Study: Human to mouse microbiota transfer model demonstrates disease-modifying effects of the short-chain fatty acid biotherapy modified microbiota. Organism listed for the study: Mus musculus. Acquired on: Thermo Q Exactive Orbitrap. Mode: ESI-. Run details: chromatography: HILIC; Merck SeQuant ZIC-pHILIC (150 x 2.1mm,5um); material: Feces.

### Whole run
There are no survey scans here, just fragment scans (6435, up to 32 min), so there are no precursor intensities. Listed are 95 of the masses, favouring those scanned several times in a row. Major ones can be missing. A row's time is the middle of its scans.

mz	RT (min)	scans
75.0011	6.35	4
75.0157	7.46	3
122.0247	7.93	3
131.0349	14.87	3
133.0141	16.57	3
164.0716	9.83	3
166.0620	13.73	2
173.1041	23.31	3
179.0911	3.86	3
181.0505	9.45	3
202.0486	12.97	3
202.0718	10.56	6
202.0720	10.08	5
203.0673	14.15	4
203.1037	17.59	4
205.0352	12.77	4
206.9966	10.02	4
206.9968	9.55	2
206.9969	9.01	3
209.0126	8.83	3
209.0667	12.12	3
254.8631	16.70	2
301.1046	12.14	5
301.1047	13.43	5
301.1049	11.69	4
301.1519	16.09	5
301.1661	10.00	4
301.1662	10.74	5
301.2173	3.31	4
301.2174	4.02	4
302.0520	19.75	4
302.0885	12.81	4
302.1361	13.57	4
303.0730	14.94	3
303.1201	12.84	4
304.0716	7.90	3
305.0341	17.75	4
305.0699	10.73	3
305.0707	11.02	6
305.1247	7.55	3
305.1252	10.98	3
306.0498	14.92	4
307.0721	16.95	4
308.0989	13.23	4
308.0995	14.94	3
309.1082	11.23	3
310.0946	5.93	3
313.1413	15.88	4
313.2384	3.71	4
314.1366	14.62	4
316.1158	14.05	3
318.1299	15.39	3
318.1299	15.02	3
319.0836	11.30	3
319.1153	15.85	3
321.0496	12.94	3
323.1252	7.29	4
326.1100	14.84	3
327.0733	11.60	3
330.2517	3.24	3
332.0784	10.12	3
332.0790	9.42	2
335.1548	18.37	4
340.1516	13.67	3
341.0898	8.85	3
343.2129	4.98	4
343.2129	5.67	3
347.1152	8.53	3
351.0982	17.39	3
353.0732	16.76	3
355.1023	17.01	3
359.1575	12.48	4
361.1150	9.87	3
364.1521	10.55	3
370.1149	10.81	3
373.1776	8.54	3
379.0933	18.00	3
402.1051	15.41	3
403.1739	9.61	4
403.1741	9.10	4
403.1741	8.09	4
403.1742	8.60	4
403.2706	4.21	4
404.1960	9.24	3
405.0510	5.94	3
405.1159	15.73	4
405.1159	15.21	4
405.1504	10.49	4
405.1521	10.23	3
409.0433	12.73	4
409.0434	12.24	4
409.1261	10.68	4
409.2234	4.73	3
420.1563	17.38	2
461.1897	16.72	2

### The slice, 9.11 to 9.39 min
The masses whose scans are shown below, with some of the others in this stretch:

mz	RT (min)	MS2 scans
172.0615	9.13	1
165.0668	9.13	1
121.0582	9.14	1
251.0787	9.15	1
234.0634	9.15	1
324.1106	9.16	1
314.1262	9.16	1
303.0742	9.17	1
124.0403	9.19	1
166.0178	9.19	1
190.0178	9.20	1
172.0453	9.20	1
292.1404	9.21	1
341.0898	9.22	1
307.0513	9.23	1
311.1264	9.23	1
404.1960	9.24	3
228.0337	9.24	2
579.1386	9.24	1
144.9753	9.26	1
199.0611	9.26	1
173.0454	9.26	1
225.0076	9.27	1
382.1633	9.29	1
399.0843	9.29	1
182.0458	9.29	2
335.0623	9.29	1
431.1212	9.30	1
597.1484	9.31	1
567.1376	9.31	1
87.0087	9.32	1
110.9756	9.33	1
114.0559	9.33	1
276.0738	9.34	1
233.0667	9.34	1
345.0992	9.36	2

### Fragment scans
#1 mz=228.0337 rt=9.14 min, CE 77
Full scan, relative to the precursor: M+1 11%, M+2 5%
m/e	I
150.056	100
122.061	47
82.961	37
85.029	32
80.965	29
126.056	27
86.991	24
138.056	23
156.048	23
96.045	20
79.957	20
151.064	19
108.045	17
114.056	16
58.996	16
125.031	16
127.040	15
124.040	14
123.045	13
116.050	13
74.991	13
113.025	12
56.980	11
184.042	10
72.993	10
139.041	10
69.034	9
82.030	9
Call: Mass differences fit CO2 to 184.042. Small ions: 138.056 C7H8NO2-, 127.040 C6H7O3-, 126.056 C6H8NO2-, 124.040 C6H6NO2-, 123.045 C7H7O2-, 122.061 C7H8NO-, 116.050 C8H6N-, 114.056 C5H8NO2-, 113.025 C5H5O3-, 108.045 C6H6NO-, 96.045 C5H6NO-, 85.029 C4H5O2-, 82.030 C4H4NO-, 72.993 C2HO3-, 69.034 C4H5O-.

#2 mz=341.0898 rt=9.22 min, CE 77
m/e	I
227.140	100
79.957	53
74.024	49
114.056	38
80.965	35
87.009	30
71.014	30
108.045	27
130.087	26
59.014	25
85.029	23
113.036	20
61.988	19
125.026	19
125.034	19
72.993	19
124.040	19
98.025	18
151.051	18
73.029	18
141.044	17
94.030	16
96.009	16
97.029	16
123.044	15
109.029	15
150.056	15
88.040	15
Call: Small ions: 130.087 C6H12NO2-, 124.040 C6H6NO2-, 114.056 C5H8NO2-, 113.036 C4H5N2O2-, 109.029 C6H5O2-, 108.045 C6H6NO-, 98.025 C4H4NO2-, 97.029 C5H5O2-, 96.009 C4H2NO2-, 94.030 C5H4NO-, 88.040 C3H6NO2-, 87.009 C3H3O3-, 85.029 C4H5O2-, 74.024 C2H4NO2-, 73.029 C3H5O2-, 72.993 C2HO3-, 71.014 C3H3O2-, 59.014 C2H3O2-. Often a marker: 74.024 (glycinate); isomers are possible. The spectrum may be mixed.

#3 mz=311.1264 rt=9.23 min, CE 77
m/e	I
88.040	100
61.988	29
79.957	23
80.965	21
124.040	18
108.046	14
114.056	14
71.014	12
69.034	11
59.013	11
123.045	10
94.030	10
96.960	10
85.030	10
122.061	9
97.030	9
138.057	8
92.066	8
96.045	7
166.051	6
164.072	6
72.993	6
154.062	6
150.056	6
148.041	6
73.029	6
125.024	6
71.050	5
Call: Small ions: 125.024 C6H5O3-, 124.040 C6H6NO2-, 123.045 C7H7O2-, 122.061 C7H8NO-, 114.056 C5H8NO2-, 108.046 C6H6NO-, 97.030 C5H5O2-, 96.045 C5H6NO-, 94.030 C5H4NO-, 88.040 C3H6NO2-, 85.030 C4H5O2-, 73.029 C3H5O2-, 72.993 C2HO3-, 71.050 C4H7O-, 71.014 C3H3O2-, 69.034 C4H5O-, 59.013 C2H3O2-. The spectrum may be mixed.

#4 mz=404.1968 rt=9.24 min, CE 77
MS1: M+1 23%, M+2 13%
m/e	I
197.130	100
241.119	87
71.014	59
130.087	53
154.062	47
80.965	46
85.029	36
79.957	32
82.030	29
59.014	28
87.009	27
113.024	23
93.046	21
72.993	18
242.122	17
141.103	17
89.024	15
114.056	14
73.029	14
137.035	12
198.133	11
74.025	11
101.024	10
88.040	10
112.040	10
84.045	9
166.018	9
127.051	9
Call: Tentative formulas, best first: C16H30N5O5S- 0.45. Small ions: 154.062 C6H8N3O2-, 141.103 C7H13N2O-, 130.087 C6H12NO2-, 127.051 C5H7N2O2-, 114.056 C5H8NO2-, 113.024 C5H5O3-, 112.040 C5H6NO2-, 101.024 C4H5O3-, 93.046 C5H5N2-, 89.024 C3H5O3-, 88.040 C3H6NO2-, 87.009 C3H3O3-, 85.029 C4H5O2-, 84.045 C4H6NO-, 82.030 C4H4NO-, 74.025 C2H4NO2-, 73.029 C3H5O2-, 72.993 C2HO3-, 71.014 C3H3O2-, 59.014 C2H3O2-. Often a marker: 113.024 (hexuronic acid or hexose fragment), 89.024 (lactate); isomers are possible.

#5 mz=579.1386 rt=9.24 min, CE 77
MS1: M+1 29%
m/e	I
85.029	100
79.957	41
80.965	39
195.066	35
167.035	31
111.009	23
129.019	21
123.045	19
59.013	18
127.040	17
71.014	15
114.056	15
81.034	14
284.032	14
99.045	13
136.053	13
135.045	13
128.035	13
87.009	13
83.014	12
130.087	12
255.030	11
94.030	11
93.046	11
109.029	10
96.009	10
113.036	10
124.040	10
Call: Small ions: 130.087 C6H12NO2-, 129.019 C5H5O4-, 128.035 C5H6NO3-, 127.040 C6H7O3-, 124.040 C6H6NO2-, 123.045 C7H7O2-, 114.056 C5H8NO2-, 113.036 C4H5N2O2-, 111.009 C5H3O3-, 109.029 C6H5O2-, 99.045 C5H7O2-, 96.009 C4H2NO2-, 94.030 C5H4NO-, 93.046 C5H5N2-, 87.009 C3H3O3-, 85.029 C4H5O2-, 83.014 C4H3O2-, 81.034 C5H5O-, 71.014 C3H3O2-, 59.013 C2H3O2-.

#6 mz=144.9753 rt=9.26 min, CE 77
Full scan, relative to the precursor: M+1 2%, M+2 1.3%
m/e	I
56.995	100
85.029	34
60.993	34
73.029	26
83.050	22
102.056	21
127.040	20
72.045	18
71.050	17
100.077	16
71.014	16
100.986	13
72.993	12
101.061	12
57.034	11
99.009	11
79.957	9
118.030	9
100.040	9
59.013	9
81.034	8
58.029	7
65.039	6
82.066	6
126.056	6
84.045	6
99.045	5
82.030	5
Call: Mass differences fit CO2 to 100.986. Small ions: 72.993 C2HO3-.

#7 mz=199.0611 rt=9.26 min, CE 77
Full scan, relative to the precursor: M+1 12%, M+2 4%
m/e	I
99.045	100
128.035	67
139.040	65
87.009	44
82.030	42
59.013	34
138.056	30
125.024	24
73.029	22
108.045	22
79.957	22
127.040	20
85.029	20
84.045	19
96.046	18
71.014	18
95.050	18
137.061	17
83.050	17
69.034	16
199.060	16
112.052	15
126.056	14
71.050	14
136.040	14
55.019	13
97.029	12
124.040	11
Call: Ion formula C9H11O5-; adduct and structure open. Confidence 0.97.
Peak formulas, by exact mass:
- 55.019 C3H3O-
- 59.013 C2H3O2-
- 69.034 C4H5O-
- 71.014 C3H3O2-
- 71.050 C4H7O-
- 73.029 C3H5O2-
- 83.050 C5H7O-
- 85.029 C4H5O2-
- 87.009 C3H3O3-
- 95.050 C6H7O-
- 97.029 C5H5O2-
- 99.045 C5H7O2-
- 125.024 C6H5O3- loss of C3H6O2
- 127.040 C6H7O3- loss of C3H4O2
- 137.061 C8H9O2- loss of CH2O3
- 139.040 C7H7O3- loss of C2H4O2
- 199.060 precursor

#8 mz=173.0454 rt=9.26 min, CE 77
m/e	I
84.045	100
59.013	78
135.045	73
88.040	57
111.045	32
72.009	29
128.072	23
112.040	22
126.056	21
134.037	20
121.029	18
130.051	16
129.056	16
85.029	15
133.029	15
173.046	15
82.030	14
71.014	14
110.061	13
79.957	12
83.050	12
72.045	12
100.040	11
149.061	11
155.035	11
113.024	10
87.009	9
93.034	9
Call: Ion formula C7H9O5-; adduct and structure open. Some main peaks are unassigned, so the spectrum may be mixed. The spectrum may be mixed.

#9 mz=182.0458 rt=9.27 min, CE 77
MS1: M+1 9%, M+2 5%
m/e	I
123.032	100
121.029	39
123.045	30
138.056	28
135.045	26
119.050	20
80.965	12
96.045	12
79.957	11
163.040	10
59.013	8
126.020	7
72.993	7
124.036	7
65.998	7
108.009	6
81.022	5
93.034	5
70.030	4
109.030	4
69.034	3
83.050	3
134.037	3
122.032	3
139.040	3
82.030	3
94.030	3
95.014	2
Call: Ion formula C8H8NO4-; adduct and structure open. Confidence 0.99.
Peak formulas, by exact mass:
- 59.013 C2H3O2-
- 65.998 C3NO-
- 70.030 C3H4NO-
- 72.993 C2HO3-
- 93.034 C6H5O- loss of C2H3NO3
- 96.045 C5H6NO- loss of C3H2O3
- 121.029 C7H5O2- loss of CH3NO2
- 123.032 C6H5NO2-•
- 123.045 C7H7O2- loss of CHNO2
- 126.020 C5H4NO3- loss of C3H4O
- 138.056 C7H8NO2- loss of CO2

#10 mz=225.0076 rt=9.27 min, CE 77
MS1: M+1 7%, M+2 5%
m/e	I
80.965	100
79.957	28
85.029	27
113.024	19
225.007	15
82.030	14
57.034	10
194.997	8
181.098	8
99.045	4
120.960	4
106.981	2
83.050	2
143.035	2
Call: Ion formula C6H9O7S-; adduct and structure open. Confidence 0.99.
Peak formulas, by exact mass:
- 57.034 C3H5O-
- 80.965 HO3S-
- 85.029 C4H5O2-
- 99.045 C5H7O2-
- 113.024 C5H5O3-
- 194.997 C5H7O6S- loss of CH2O
- 225.007 precursor

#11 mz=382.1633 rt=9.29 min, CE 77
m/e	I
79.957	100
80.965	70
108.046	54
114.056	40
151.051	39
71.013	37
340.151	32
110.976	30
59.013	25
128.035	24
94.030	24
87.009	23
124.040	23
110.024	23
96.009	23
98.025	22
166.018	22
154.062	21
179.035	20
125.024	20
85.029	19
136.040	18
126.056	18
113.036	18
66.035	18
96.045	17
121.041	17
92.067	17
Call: Small ions: 154.062 C6H8N3O2-, 128.035 C5H6NO3-, 126.056 C6H8NO2-, 125.024 C6H5O3-, 124.040 C6H6NO2-, 114.056 C5H8NO2-, 113.036 C4H5N2O2-, 110.024 C5H4NO2-, 108.046 C6H6NO-, 98.025 C4H4NO2-, 96.045 C5H6NO-, 96.009 C4H2NO2-, 94.030 C5H4NO-, 87.009 C3H3O3-, 85.029 C4H5O2-, 71.013 C3H3O2-, 66.035 C4H4N-, 59.013 C2H3O2-. The spectrum may be mixed.

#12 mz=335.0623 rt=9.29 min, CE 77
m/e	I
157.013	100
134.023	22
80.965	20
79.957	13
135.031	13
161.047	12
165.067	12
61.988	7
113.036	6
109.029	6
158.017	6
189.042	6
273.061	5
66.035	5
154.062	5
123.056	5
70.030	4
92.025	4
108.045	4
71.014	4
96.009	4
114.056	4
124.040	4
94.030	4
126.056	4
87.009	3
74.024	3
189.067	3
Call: Small ions: 113.036 C4H5N2O2-, 109.029 C6H5O2-, 66.035 C4H4N-. The spectrum may be mixed.

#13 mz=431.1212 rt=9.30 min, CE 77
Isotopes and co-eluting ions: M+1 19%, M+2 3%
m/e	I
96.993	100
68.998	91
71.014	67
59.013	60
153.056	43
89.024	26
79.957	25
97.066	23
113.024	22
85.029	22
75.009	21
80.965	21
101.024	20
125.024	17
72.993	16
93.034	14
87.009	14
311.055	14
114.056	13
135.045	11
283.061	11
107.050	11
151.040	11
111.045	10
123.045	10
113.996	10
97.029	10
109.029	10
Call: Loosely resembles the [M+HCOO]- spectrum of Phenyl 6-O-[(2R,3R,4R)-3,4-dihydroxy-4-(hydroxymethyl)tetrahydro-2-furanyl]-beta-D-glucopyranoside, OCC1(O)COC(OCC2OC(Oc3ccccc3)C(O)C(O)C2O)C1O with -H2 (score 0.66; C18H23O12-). Tentative formulas, best first: C20H23N4O3S2- 0.57; C15H27O12S- 0.16; C19H19N4O8- 0.11. Top candidate: [M-H]- of C20H24N4O3S2. If C20H23N4O3S2-: peaks explained: 283.061 C17H15S2-, 153.056 C8H9O3-, 151.040 C8H7O3-, 135.045 C8H7O2-, 125.024 C6H5O3-, 123.045 C7H7O2-, 114.056 C5H8NO2-, 113.024 C5H5O3-, 111.045 C6H7O2-, 109.029 C6H5O2-, 107.050 C7H7O-, 101.024 C4H5O3-, 97.066 C6H9O-, 97.029 C5H5O2-, 96.993 C4HO3-, 93.034 C6H5O-, 89.024 C3H5O3-, 87.009 C3H3O3-, 85.029 C4H5O2-, 80.965 HO3S-, 75.009 C2H3O3-, 72.993 C2HO3-, 71.014 C3H3O2-, 68.998 C3HO2-, 59.013 C2H3O2-.

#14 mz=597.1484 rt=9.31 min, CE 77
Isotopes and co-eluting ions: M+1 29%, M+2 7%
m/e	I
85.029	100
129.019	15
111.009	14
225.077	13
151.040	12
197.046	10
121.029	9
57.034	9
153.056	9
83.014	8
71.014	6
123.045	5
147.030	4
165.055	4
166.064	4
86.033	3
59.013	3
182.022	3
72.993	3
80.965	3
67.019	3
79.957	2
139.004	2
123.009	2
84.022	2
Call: Small ions: 153.056 C8H9O3-, 129.019 C5H5O4-, 111.009 C5H3O3-, 85.029 C4H5O2-, 83.014 C4H3O2-, 71.014 C3H3O2-, 57.034 C3H5O-.

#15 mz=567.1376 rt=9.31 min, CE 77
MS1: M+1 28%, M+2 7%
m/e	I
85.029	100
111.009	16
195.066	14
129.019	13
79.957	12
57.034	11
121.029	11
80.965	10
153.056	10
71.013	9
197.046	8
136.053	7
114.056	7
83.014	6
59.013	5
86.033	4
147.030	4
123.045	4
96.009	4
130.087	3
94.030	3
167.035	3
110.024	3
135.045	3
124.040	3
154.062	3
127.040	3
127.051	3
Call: Small ions: 153.056 C8H9O3-, 129.019 C5H5O4-, 114.056 C5H8NO2-, 111.009 C5H3O3-, 85.029 C4H5O2-, 83.014 C4H3O2-, 71.013 C3H3O2-, 59.013 C2H3O2-, 57.034 C3H5O-.

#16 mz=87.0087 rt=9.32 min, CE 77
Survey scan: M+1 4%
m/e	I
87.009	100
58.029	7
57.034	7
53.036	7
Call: Ion formula probably C3H3O3-.

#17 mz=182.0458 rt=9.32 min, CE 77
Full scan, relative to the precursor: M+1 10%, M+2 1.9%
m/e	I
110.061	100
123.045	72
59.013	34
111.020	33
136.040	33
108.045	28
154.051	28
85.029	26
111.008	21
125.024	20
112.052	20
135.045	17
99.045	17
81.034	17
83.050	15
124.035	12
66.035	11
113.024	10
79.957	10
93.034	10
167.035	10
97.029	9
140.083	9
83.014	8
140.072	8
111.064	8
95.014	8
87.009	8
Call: Ion formula C8H8NO4-; adduct and structure open. Confidence 0.99.
Peak formulas, by exact mass:
- 59.013 C2H3O2-
- 66.035 C4H4N-
- 81.034 C5H5O-
- 83.014 C4H3O2- loss of C4H5NO2
- 83.050 C5H7O- loss of C3HNO3
- 85.029 C4H5O2- loss of C4H3NO2
- 87.009 C3H3O3- loss of C5H5NO
- 93.034 C6H5O- loss of C2H3NO3
- 95.014 C5H3O2- loss of C3H5NO2
- 97.029 C5H5O2- loss of C3H3NO2
- 99.045 C5H7O2- loss of C3HNO2
- 108.045 C6H6NO- loss of C2H2O3
- 110.061 C6H8NO- loss of C2O3
- 111.008 C5H3O3- loss of C3H5NO
- 113.024 C5H5O3- loss of C3H3NO
- 123.045 C7H7O2- loss of CHNO2
- 125.024 C6H5O3- loss of C2H3NO
- 136.040 C7H6NO2- loss of CH2O2
- 154.051 C7H8NO3- loss of CO

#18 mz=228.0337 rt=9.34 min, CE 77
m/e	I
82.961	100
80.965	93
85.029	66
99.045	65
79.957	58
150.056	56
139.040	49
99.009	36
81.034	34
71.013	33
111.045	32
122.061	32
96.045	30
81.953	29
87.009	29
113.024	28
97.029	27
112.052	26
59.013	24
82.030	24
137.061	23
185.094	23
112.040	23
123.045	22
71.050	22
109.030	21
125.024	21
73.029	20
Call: Small ions: 139.040 C7H7O3-, 123.045 C7H7O2-, 122.061 C7H8NO-, 113.024 C5H5O3-, 112.040 C5H6NO2-, 111.045 C6H7O2-, 109.030 C6H5O2-, 99.045 C5H7O2-, 99.009 C4H3O3-, 97.029 C5H5O2-, 96.045 C5H6NO-, 87.009 C3H3O3-, 85.029 C4H5O2-, 82.030 C4H4NO-, 81.034 C5H5O-, 73.029 C3H5O2-, 71.050 C4H7O-, 71.013 C3H3O2-, 59.013 C2H3O2-. Often a marker: 113.024 (hexuronic acid or hexose fragment); isomers are possible. The spectrum may be mixed.

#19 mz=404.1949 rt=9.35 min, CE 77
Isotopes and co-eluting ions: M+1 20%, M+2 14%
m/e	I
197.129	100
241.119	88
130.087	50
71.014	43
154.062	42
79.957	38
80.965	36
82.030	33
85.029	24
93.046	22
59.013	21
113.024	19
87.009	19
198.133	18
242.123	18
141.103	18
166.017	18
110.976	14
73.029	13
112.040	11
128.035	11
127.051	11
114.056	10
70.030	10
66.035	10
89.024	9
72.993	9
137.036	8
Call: Tentative formulas, best first: C17H31N3O6P- 0.08. Small ions: 154.062 C6H8N3O2-, 141.103 C7H13N2O-, 130.087 C6H12NO2-, 128.035 C5H6NO3-, 127.051 C5H7N2O2-, 114.056 C5H8NO2-, 113.024 C5H5O3-, 112.040 C5H6NO2-, 93.046 C5H5N2-, 89.024 C3H5O3-, 87.009 C3H3O3-, 85.029 C4H5O2-, 82.030 C4H4NO-, 73.029 C3H5O2-, 72.993 C2HO3-, 71.014 C3H3O2-, 70.030 C3H4NO-, 66.035 C4H4N-, 59.013 C2H3O2-. Often a marker: 113.024 (hexuronic acid or hexose fragment); isomers are possible.

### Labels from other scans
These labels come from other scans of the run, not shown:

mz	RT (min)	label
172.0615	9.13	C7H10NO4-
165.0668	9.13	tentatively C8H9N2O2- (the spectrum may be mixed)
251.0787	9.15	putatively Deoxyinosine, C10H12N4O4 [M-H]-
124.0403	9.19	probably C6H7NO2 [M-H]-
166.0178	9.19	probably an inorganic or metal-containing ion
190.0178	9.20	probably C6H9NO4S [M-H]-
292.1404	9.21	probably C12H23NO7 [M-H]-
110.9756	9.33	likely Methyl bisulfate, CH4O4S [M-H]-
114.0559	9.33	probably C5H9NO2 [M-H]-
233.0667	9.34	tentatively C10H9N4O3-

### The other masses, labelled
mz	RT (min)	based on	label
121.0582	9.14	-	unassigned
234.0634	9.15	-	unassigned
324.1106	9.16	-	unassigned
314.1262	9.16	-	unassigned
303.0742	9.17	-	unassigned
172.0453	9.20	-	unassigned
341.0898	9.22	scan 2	unassigned
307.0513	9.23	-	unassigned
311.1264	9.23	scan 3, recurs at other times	unassigned (perhaps background, or a peak's tail)
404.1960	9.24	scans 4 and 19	unassigned
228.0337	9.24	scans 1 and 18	unassigned
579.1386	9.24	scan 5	unassigned
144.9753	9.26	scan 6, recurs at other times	unassigned (perhaps background, or a peak's tail)
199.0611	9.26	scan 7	C9H11O5-
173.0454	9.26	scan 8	probably C7H9O5- (the spectrum may be mixed)
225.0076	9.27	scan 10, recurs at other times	C6H9O7S- (perhaps background, or a peak's tail)
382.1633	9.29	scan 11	unassigned
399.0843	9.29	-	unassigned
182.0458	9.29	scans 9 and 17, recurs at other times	C8H8NO4- (perhaps background, or a peak's tail)
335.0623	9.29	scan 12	unassigned
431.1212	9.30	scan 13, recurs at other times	unassigned (perhaps background, or a peak's tail)
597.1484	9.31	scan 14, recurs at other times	unassigned (perhaps background, or a peak's tail)
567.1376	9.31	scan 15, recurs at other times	unassigned (perhaps background, or a peak's tail)
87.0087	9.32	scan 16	tentatively C3H3O3-
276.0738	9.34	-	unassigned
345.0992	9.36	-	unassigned